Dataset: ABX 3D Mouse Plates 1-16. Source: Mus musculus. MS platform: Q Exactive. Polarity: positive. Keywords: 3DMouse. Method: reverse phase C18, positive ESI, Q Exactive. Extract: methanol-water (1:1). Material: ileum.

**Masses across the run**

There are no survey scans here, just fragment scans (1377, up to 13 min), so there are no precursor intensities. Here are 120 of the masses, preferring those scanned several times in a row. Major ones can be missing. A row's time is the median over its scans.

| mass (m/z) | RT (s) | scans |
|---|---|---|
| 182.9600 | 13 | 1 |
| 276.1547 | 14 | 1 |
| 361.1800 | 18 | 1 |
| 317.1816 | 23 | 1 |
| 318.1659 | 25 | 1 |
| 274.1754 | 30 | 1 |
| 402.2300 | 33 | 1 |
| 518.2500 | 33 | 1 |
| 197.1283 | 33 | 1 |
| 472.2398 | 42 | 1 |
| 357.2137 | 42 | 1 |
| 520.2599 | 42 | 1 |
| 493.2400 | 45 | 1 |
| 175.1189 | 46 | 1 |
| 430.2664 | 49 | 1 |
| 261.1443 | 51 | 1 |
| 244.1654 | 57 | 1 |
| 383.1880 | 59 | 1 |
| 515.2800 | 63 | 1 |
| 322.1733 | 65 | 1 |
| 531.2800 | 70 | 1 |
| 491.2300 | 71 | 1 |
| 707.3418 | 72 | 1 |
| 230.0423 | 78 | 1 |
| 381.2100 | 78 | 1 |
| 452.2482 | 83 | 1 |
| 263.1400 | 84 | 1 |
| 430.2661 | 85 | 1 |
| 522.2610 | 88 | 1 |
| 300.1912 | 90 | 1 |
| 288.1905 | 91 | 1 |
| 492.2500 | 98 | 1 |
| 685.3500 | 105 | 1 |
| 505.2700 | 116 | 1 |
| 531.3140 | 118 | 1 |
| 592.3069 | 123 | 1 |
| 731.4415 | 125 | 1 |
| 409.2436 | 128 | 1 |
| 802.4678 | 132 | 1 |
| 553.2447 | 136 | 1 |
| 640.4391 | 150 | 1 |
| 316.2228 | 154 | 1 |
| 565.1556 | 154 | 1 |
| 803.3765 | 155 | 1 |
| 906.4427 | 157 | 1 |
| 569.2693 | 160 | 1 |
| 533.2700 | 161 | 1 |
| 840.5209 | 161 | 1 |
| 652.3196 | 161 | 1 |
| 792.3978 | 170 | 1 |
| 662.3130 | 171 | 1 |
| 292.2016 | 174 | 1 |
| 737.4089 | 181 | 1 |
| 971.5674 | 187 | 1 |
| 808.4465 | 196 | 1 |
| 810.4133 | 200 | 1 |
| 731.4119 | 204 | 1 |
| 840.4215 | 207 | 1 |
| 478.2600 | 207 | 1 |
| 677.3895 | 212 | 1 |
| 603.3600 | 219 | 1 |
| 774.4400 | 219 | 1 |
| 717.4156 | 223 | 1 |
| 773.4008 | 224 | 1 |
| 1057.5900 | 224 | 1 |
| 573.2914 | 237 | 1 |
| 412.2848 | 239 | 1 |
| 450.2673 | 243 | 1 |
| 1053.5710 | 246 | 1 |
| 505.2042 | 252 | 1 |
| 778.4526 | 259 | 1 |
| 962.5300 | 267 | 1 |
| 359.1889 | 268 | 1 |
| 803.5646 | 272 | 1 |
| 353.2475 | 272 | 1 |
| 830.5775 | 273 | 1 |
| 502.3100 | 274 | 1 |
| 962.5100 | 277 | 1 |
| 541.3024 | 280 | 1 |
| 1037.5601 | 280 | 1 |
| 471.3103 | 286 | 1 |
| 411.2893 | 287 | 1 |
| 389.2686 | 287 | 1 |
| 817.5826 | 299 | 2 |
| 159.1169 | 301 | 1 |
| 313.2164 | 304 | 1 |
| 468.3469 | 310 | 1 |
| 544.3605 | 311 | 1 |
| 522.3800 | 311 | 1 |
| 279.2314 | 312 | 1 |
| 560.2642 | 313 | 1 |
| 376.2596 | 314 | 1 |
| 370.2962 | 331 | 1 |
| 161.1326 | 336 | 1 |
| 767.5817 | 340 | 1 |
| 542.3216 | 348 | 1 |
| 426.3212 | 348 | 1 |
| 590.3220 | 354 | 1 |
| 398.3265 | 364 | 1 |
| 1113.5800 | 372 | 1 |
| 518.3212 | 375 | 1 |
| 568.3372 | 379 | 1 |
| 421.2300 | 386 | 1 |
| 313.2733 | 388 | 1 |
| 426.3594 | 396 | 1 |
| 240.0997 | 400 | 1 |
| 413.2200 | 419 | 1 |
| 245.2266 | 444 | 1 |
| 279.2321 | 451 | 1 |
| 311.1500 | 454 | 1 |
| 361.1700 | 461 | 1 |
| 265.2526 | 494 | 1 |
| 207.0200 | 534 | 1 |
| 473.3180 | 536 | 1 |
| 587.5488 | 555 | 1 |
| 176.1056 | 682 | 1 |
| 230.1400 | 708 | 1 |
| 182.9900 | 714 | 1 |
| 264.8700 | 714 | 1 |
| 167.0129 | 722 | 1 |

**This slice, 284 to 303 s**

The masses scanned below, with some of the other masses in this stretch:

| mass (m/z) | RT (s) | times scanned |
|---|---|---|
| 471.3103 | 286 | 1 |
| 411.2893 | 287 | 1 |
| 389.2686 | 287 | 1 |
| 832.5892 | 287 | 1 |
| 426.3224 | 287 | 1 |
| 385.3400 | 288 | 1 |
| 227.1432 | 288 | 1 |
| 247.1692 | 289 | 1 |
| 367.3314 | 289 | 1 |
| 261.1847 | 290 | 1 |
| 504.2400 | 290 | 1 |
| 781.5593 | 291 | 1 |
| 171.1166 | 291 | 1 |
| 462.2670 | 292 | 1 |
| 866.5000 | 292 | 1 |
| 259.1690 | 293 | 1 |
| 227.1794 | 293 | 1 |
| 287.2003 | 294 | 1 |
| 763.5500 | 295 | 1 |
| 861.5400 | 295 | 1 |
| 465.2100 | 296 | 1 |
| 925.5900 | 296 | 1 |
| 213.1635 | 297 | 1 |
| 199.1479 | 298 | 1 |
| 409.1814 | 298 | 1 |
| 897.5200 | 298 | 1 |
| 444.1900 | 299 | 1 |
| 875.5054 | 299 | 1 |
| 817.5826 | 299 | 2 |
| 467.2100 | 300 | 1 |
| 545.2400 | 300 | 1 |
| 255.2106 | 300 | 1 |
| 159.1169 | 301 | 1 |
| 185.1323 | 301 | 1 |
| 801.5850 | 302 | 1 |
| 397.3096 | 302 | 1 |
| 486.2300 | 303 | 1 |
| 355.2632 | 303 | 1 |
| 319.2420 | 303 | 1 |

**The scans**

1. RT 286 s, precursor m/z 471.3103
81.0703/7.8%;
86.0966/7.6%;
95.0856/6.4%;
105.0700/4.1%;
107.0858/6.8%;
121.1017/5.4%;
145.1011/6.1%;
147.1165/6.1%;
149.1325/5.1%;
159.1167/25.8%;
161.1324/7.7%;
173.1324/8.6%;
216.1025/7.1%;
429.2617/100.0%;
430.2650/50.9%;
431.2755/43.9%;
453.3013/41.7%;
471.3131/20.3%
Ion formula probably C29H43O5+. A better scan would help confirm this.

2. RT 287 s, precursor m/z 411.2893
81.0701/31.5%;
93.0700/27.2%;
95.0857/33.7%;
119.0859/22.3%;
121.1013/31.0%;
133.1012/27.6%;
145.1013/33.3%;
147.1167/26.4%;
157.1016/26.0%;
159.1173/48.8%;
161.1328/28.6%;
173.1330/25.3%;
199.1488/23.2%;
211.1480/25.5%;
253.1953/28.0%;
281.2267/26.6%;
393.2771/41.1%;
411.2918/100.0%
Composition C27H39O3+; not identified further.
Peak assignments: 411.2918 precursor; 281.2267 C21H29+; 253.1953 C19H25+; 211.1480 C16H19+; 199.1488 C15H19+; 173.1330 C13H17+; 161.1328 C12H17+; 159.1173 C12H15+; 157.1016 C12H13+; 147.1167 C11H15+; 145.1013 C11H13+; 133.1012 C10H13+; 121.1013 C9H13+; 119.0859 C9H11+; 95.0857 C7H11+; 93.0700 C7H9+; 81.0701 C6H9+

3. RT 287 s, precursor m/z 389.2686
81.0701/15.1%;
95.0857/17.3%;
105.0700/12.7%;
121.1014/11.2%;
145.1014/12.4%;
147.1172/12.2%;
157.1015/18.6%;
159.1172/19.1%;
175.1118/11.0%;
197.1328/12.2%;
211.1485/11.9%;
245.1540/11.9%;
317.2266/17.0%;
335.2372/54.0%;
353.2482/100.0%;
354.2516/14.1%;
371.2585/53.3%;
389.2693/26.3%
Level 2: 3alpha,6beta,7beta,12alpha-Tetrahydroxy-5beta-cholan-24-oic Acid | C24H40O6 | [M+H-2H2O]+ | CC(CCC(=O)O)C1CCC2C3C(O)C(O)C4CC(O)CCC4(C)C3CC(O)C12C. Belongs to Steroids and steroid derivatives.
Peak assignments: 389.2693 precursor; 371.2585 C24H35O3+ (loss of H2O); 353.2482 C24H33O2+ (loss of 2 H2O); 335.2372 C24H31O+ (loss of 3 H2O); 317.2266 C24H29+; 245.1540 C16H21O2+; 211.1485 C16H19+; 197.1328 C15H17+; 175.1118 C12H15O+; 159.1172 C12H15+; 157.1015 C12H13+; 147.1172 C11H15+; 145.1014 C11H13+; 105.0700 C8H9+; 95.0857 C7H11+

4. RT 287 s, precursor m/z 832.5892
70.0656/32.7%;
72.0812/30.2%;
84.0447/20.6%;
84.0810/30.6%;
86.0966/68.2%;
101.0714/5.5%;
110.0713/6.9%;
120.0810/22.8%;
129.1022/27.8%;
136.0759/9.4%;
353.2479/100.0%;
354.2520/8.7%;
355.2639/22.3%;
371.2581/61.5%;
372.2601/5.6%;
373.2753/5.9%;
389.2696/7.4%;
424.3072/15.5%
Fragments with one fitting formula: 136.0759 C8H10NO+, 129.1022 C6H13N2O+, 120.0810 C8H10N+, 110.0713 C5H8N3+, 101.0714 C4H9N2O+, 86.0966 C5H12N+, 84.0810 C5H10N+, 84.0447 C4H6NO+, 72.0812 C4H10N+, 70.0656 C4H8N+. Commonly read as 120.0810 (phenylalanine immonium), 86.0966 (leucine or isoleucine immonium), 84.0810 (lysine or pipecolate immonium), though other structures fit.

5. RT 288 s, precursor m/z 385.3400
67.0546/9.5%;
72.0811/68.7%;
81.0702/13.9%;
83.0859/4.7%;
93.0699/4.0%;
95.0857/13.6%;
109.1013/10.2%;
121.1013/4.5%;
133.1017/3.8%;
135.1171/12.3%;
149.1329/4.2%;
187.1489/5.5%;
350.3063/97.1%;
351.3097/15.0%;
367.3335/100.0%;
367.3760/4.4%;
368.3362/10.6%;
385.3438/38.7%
Likely formula C22H44N2O3 ([M+H]+, ion C22H45N2O3+).
Peak assignments: 385.3438 precursor; 367.3335 C22H43N2O2+ (loss of H2O); 350.3063 C22H40NO2+ (loss of H2O + NH3); 187.1489 C14H19+; 149.1329 C11H17+; 135.1171 C10H15+; 121.1013 C9H13+; 109.1013 C8H13+; 95.0857 C7H11+; 83.0859 C6H11+; 81.0702 C6H9+; 72.0811 C4H10N+; 67.0546 C5H7+

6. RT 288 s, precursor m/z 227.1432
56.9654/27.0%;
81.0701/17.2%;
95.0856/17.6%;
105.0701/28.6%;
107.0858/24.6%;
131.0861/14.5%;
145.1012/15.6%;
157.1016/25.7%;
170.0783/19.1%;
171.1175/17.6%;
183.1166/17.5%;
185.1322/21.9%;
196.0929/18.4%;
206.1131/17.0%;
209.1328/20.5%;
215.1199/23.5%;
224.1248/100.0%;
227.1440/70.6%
Composition C16H19O+; not identified further. A better scan would help confirm this.
Peak assignments: 227.1440 precursor; 209.1328 C16H17+ (loss of H2O); 185.1322 C14H17+ (loss of C2H2O); 183.1166 C14H15+ (loss of C2H4O); 171.1175 C13H15+ (loss of C3H4O); 157.1016 C12H13+ (loss of C4H6O); 145.1012 C11H13+ (loss of C5H6O); 131.0861 C10H11+ (loss of C6H8O); 107.0858 C8H11+; 105.0701 C8H9+; 95.0856 C7H11+; 81.0701 C6H9+

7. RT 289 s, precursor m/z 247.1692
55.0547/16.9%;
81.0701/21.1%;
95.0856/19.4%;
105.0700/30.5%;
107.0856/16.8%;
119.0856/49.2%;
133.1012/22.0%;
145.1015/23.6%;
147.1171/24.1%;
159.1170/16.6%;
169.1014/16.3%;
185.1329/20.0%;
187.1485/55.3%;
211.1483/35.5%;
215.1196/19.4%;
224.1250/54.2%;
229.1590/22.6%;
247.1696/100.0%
Composition C16H23O2+; not identified further.
Peak assignments: 247.1696 precursor; 229.1590 C16H21O+ (loss of H2O); 211.1483 C16H19+ (loss of 2 H2O); 187.1485 C14H19+ (loss of C2H4O2); 185.1329 C14H17+ (loss of C2H6O2); 169.1014 C13H13+; 159.1170 C12H15+ (loss of C4H8O2); 147.1171 C11H15+; 145.1015 C11H13+; 133.1012 C10H13+; 119.0856 C9H11+; 107.0856 C8H11+; 105.0700 C8H9+; 95.0856 C7H11+; 81.0701 C6H9+; 55.0547 C4H7+

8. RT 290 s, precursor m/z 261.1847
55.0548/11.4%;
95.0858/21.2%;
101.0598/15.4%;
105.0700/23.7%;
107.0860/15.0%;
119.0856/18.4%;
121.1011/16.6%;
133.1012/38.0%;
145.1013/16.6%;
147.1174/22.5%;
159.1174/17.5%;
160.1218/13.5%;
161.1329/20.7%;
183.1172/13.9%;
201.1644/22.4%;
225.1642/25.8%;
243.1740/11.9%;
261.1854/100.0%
Composition C17H25O2+; not identified further.
Peak assignments: 261.1854 precursor; 243.1740 C17H23O+ (loss of H2O); 225.1642 C17H21+ (loss of 2 H2O); 201.1644 C15H21+ (loss of C2H4O2); 183.1172 C14H15+; 161.1329 C12H17+; 159.1174 C12H15+; 147.1174 C11H15+; 145.1013 C11H13+; 133.1012 C10H13+; 121.1011 C9H13+; 119.0856 C9H11+; 107.0860 C8H11+; 105.0700 C8H9+; 101.0598 C5H9O2+; 95.0858 C7H11+; 55.0548 C4H7+

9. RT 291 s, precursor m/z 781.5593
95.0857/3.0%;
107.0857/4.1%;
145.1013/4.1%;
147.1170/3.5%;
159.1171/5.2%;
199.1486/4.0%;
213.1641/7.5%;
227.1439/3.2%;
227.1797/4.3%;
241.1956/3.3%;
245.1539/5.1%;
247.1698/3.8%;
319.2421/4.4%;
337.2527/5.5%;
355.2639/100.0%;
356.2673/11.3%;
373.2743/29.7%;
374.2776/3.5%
Composition C48H77O8+; not identified further. Class: Steroids and steroid derivatives.
Peak assignments: 373.2743 C24H37O3+; 355.2639 C24H35O2+; 337.2527 C24H33O+; 319.2421 C24H31+; 245.1539 C16H21O2+; 227.1797 C17H23+; 213.1641 C16H21+; 159.1171 C12H15+; 145.1013 C11H13+; 107.0857 C8H11+

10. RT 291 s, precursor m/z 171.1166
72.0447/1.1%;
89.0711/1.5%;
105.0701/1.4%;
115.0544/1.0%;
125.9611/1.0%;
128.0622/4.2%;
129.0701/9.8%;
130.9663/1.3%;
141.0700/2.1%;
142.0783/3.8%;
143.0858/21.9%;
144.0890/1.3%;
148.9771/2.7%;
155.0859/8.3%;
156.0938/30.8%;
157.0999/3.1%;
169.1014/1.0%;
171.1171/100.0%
Composition C13H15+; not identified further.
Peak assignments: 171.1171 precursor; 156.0938 C12H12+•; 155.0859 C12H11+ (loss of CH4); 143.0858 C11H11+ (loss of C2H4); 142.0783 C11H10+•; 141.0700 C11H9+ (loss of C2H6); 129.0701 C10H9+ (loss of C3H6); 128.0622 C10H8+•; 105.0701 C8H9+ (loss of C5H6)

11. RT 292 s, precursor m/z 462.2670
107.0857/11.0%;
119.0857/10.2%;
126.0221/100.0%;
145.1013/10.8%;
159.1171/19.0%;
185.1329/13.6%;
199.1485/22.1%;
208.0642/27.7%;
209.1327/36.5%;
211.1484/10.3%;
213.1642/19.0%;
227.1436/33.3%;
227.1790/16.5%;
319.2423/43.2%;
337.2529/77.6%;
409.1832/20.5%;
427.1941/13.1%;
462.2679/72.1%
Ion formula probably C26H40NO4S+.
Peak assignments: 462.2679 precursor; 337.2529 C24H33O+; 319.2423 C24H31+; 227.1790 C17H23+; 227.1436 C16H19O+; 213.1642 C16H21+; 211.1484 C16H19+; 209.1327 C16H17+; 208.0642 C7H14NO4S+; 199.1485 C15H19+; 185.1329 C14H17+; 159.1171 C12H15+; 145.1013 C11H13+; 126.0221 C2H8NO3S+; 119.0857 C9H11+; 107.0857 C8H11+

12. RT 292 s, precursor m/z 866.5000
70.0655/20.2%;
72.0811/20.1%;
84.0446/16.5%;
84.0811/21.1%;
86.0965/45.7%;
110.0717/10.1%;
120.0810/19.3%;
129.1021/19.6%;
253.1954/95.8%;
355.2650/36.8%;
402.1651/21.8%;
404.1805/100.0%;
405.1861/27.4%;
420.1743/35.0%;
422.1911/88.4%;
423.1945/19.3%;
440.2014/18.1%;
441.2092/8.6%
Fragments with one fitting formula: 129.1021 C6H13N2O+, 120.0810 C8H10N+, 86.0965 C5H12N+, 84.0811 C5H10N+, 84.0446 C4H6NO+, 72.0811 C4H10N+, 70.0655 C4H8N+. Commonly read as 120.0810 (phenylalanine immonium), 86.0965 (leucine or isoleucine immonium), 84.0811 (lysine or pipecolate immonium), though other structures fit.

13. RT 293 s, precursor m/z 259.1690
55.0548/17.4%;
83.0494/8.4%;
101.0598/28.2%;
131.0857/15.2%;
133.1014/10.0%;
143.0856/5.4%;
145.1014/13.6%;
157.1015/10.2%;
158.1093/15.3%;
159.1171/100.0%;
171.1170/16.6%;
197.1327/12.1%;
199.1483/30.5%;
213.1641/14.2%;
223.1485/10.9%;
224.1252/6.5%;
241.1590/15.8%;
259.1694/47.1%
Composition C17H23O2+; not identified further.
Peak assignments: 259.1694 precursor; 241.1590 C17H21O+ (loss of H2O); 223.1485 C17H19+ (loss of 2 H2O); 213.1641 C16H21+ (loss of CH2O2); 199.1483 C15H19+ (loss of C2H4O2); 197.1327 C15H17+ (loss of C2H6O2); 171.1170 C13H15+ (loss of C4H8O2); 159.1171 C12H15+; 158.1093 C12H14+•; 157.1015 C12H13+; 145.1014 C11H13+; 143.0856 C11H11+; 133.1014 C10H13+; 131.0857 C10H11+; 101.0598 C5H9O2+; 83.0494 C5H7O+; 55.0548 C4H7+

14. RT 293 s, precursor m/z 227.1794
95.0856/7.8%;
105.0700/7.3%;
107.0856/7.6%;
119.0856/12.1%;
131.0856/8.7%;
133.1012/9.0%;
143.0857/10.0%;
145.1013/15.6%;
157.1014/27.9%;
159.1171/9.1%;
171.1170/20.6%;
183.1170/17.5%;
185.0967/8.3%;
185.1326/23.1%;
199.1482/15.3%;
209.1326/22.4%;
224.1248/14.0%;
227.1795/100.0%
Composition C17H23+; not identified further.
Peak assignments: 227.1795 precursor; 199.1482 C15H19+ (loss of C2H4); 185.1326 C14H17+ (loss of C3H6); 183.1170 C14H15+ (loss of C3H8); 171.1170 C13H15+ (loss of C4H8); 159.1171 C12H15+ (loss of C5H8); 157.1014 C12H13+ (loss of C5H10); 145.1013 C11H13+ (loss of C6H10); 143.0857 C11H11+ (loss of C6H12); 133.1012 C10H13+ (loss of C7H10); 131.0856 C10H11+ (loss of C7H12); 119.0856 C9H11+; 107.0856 C8H11+; 105.0700 C8H9+; 95.0856 C7H11+

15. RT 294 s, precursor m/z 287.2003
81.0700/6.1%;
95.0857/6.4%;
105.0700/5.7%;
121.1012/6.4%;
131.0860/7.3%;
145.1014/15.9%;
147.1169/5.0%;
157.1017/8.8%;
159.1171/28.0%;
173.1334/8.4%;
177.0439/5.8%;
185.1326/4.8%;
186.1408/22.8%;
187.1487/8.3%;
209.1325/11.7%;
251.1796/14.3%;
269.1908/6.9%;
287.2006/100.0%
Composition C19H27O2+; not identified further.
Peak assignments: 287.2006 precursor; 269.1908 C19H25O+ (loss of H2O); 251.1796 C19H23+ (loss of 2 H2O); 209.1325 C16H17+; 187.1487 C14H19+; 186.1408 C14H18+•; 185.1326 C14H17+; 173.1334 C13H17+; 159.1171 C12H15+; 157.1017 C12H13+; 147.1169 C11H15+; 145.1014 C11H13+; 131.0860 C10H11+; 121.1012 C9H13+; 105.0700 C8H9+; 95.0857 C7H11+; 81.0700 C6H9+

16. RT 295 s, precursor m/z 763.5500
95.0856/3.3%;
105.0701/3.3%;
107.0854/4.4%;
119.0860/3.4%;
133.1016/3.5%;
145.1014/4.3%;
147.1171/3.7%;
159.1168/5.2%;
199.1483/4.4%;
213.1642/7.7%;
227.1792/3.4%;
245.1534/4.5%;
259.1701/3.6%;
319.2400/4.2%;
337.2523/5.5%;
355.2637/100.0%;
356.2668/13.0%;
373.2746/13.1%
Ion formula probably C48H75O7+. Another ion of the same compound would help confirm this.
Peak assignments: 373.2746 C24H37O3+; 355.2637 C24H35O2+; 337.2523 C24H33O+; 245.1534 C16H21O2+; 213.1642 C16H21+; 199.1483 C15H19+; 159.1168 C12H15+; 145.1014 C11H13+; 107.0854 C8H11+

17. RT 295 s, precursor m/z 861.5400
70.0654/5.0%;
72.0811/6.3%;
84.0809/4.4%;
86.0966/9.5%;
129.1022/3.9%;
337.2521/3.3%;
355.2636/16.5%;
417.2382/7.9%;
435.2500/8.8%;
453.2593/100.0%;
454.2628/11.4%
Fragments with one fitting formula: 86.0966 C5H12N+, 72.0811 C4H10N+, 70.0654 C4H8N+.

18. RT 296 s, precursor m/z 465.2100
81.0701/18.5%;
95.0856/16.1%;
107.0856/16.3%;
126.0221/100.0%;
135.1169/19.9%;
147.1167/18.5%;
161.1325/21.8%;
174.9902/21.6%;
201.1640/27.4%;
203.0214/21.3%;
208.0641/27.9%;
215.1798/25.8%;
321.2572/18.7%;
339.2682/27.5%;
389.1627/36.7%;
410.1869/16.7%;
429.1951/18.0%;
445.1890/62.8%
Fragments with one fitting formula: 161.1325 C12H17+, 147.1167 C11H15+, 135.1169 C10H15+, 107.0856 C8H11+, 95.0856 C7H11+, 81.0701 C6H9+.

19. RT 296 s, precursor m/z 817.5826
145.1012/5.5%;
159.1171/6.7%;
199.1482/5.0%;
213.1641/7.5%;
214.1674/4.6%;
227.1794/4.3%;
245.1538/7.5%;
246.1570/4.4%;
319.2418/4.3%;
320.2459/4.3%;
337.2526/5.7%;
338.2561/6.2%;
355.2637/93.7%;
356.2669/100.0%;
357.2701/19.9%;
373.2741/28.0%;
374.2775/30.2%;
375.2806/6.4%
Composition C48H81O10+; not identified further. Much of the strong signal is not assigned to this ion.

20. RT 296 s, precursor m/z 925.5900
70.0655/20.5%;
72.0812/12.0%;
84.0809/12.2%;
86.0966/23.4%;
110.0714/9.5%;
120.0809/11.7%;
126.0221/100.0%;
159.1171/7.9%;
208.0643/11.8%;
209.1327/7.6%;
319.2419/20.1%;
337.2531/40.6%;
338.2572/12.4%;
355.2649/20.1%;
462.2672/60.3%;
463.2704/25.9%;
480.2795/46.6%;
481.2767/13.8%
Fragments with one fitting formula: 159.1171 C12H15+, 120.0809 C8H10N+, 110.0714 C5H8N3+, 86.0966 C5H12N+, 84.0809 C5H10N+, 72.0812 C4H10N+, 70.0655 C4H8N+. Commonly read as 86.0966 (leucine or isoleucine immonium), 70.0655 (proline immonium), though other structures fit.

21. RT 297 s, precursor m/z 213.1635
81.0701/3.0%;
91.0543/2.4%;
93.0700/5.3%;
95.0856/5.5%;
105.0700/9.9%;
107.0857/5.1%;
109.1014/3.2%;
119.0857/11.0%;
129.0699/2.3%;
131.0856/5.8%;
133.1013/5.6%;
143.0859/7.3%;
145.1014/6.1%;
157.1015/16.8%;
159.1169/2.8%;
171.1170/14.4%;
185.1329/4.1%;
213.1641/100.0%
Composition C16H21+; not identified further.
Peak assignments: 213.1641 precursor; 185.1329 C14H17+ (loss of C2H4); 171.1170 C13H15+ (loss of C3H6); 159.1169 C12H15+ (loss of C4H6); 157.1015 C12H13+ (loss of C4H8); 145.1014 C11H13+ (loss of C5H8); 143.0859 C11H11+ (loss of C5H10); 133.1013 C10H13+ (loss of C6H8); 131.0856 C10H11+ (loss of C6H10); 129.0699 C10H9+ (loss of C6H12); 119.0857 C9H11+ (loss of C7H10); 109.1014 C8H13+; 107.0857 C8H11+; 105.0700 C8H9+; 95.0856 C7H11+; 93.0700 C7H9+; 91.0543 C7H7+; 81.0701 C6H9+

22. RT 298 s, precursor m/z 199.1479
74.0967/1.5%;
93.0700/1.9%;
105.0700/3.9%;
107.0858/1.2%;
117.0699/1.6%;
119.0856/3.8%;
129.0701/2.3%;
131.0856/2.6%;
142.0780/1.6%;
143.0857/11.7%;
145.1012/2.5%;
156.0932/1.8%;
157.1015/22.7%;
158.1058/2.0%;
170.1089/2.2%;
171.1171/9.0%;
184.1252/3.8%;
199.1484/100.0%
Composition C15H19+; not identified further.
Peak assignments: 199.1484 precursor; 184.1252 C14H16+•; 171.1171 C13H15+ (loss of C2H4); 157.1015 C12H13+ (loss of C3H6); 145.1012 C11H13+ (loss of C4H6); 143.0857 C11H11+ (loss of C4H8); 131.0856 C10H11+ (loss of C5H8); 129.0701 C10H9+ (loss of C5H10); 119.0856 C9H11+ (loss of C6H8); 117.0699 C9H9+ (loss of C6H10); 107.0858 C8H11+ (loss of C7H8); 105.0700 C8H9+ (loss of C7H10); 93.0700 C7H9+

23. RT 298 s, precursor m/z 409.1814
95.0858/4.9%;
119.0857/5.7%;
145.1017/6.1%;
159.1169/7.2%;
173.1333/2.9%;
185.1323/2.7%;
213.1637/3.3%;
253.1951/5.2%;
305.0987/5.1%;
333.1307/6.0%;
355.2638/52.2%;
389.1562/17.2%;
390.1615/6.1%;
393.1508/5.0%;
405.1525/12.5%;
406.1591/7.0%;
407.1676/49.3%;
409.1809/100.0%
Fragments with one fitting formula: 173.1333 C13H17+, 159.1169 C12H15+, 145.1017 C11H13+, 119.0857 C9H11+, 95.0858 C7H11+.

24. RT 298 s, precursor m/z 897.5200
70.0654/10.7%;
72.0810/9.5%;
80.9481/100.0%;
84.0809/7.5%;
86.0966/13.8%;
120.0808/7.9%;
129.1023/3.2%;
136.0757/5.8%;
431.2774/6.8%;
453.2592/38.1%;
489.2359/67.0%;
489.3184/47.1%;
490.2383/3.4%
Fragments with one fitting formula: 136.0757 C8H10NO+, 120.0808 C8H10N+, 86.0966 C5H12N+, 84.0809 C5H10N+, 72.0810 C4H10N+, 70.0654 C4H8N+.

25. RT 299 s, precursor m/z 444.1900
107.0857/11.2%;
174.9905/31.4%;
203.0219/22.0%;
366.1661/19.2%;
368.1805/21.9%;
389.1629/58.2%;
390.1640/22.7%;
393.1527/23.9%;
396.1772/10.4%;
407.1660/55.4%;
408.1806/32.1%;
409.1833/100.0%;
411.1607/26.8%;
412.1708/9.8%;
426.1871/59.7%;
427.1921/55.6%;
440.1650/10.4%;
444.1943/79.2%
Fragments with one fitting formula: 107.0857 C8H11+.

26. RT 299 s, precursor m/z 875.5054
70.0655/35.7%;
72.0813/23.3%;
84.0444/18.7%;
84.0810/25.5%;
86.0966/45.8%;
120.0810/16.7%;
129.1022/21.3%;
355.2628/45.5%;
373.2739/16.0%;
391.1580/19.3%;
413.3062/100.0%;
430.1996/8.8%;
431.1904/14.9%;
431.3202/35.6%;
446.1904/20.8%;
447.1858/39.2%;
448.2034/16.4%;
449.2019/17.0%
Fragments with one fitting formula: 129.1022 C6H13N2O+, 120.0810 C8H10N+, 86.0966 C5H12N+, 84.0810 C5H10N+, 84.0444 C4H6NO+, 72.0813 C4H10N+, 70.0655 C4H8N+. Commonly read as 120.0810 (phenylalanine immonium), 86.0966 (leucine or isoleucine immonium), 84.0810 (lysine or pipecolate immonium), though other structures fit.

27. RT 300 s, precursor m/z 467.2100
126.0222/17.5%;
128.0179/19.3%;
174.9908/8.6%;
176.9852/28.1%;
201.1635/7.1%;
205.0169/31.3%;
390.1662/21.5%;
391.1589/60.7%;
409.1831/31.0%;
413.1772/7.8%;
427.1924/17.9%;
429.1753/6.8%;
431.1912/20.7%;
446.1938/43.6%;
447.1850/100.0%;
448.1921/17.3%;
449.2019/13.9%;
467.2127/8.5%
Not annotated.

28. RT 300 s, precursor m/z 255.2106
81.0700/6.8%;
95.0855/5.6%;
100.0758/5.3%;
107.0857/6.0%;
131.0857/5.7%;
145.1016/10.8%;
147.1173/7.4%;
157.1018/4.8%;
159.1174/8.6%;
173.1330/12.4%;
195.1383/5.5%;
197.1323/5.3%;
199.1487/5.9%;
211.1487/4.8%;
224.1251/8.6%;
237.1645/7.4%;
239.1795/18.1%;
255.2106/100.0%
Composition C19H27+; not identified further.
Peak assignments: 255.2106 precursor; 239.1795 C18H23+ (loss of CH4); 211.1487 C16H19+ (loss of C3H8); 199.1487 C15H19+ (loss of C4H8); 197.1323 C15H17+ (loss of C4H10); 173.1330 C13H17+ (loss of C6H10); 159.1174 C12H15+ (loss of C7H12); 157.1018 C12H13+ (loss of C7H14); 147.1173 C11H15+; 145.1016 C11H13+; 131.0857 C10H11+; 107.0857 C8H11+; 95.0855 C7H11+; 81.0700 C6H9+
Candidates, with the chance of each: 17% Androsterone, CC12CCC3C(CCC4CC(O)CCC43C)C1CCC2=O as [M+H-2H2O]+; 16% CC12CCCC1C1=CC=C3C=CCCC3(C)C1CC2 as [M+H]+; 67% something else

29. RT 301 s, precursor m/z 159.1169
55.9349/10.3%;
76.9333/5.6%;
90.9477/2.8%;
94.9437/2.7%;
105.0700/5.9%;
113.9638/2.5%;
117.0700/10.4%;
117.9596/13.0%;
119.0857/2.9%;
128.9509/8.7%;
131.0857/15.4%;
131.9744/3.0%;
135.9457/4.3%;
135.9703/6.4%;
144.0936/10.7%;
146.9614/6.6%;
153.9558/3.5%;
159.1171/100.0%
Composition C12H15+; not identified further. A better scan would help confirm this.

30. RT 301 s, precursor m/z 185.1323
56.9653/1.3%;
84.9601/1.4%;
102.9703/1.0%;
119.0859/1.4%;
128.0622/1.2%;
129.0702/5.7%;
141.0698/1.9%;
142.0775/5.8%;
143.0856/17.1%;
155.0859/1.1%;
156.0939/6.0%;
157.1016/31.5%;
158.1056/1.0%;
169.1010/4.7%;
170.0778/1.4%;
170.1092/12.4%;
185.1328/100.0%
Composition C14H17+; not identified further.
Peak assignments: 185.1328 precursor; 170.1092 C13H14+•; 169.1010 C13H13+ (loss of CH4); 157.1016 C12H13+ (loss of C2H4); 156.0939 C12H12+•; 143.0856 C11H11+ (loss of C3H6); 142.0775 C11H10+•; 141.0698 C11H9+ (loss of C3H8); 129.0702 C10H9+ (loss of C4H8); 119.0859 C9H11+ (loss of C5H6)

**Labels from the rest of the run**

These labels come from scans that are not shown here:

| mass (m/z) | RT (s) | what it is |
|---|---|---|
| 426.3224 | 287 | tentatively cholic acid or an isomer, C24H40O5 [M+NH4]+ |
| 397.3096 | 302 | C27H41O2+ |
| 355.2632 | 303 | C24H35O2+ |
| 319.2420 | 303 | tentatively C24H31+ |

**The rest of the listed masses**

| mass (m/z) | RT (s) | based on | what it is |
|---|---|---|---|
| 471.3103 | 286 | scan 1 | tentatively C29H43O5+ |
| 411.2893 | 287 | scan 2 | C27H39O3+ |
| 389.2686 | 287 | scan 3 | putatively 3alpha,6beta,7beta,12alpha-Tetrahydroxy-5beta-cholan-24-oic Acid, C24H40O6 [M+H-2H2O]+ |
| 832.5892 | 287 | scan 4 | unknown |
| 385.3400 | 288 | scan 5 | probably C22H44N2O3 [M+H]+ |
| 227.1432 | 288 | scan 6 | probably C16H19O+ |
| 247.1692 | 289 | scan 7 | C16H23O2+ |
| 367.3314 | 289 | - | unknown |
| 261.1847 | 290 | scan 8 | C17H25O2+ |
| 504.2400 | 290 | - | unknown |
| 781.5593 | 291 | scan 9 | C48H77O8+ |
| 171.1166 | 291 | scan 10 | C13H15+ |
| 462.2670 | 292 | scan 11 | tentatively C26H40NO4S+ |
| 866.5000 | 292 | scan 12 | unknown |
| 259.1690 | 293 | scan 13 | C17H23O2+ |
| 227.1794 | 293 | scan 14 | C17H23+ |
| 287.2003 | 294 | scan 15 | C19H27O2+ |
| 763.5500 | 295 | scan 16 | tentatively C48H75O7+ |
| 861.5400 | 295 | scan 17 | unknown |
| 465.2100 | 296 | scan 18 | unknown |
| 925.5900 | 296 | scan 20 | unknown |
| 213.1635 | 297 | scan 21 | C16H21+ |
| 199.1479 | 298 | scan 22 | C15H19+ |
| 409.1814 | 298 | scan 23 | unknown |
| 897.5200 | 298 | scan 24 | unknown |
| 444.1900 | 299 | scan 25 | unknown |
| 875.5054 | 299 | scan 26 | unknown |
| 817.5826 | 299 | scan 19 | probably C48H81O10+ (the spectrum may be mixed) |
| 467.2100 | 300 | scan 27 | unknown |
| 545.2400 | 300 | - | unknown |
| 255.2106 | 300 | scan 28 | C19H27+ |
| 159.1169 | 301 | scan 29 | probably C12H15+ |
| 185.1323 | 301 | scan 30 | C14H17+ |
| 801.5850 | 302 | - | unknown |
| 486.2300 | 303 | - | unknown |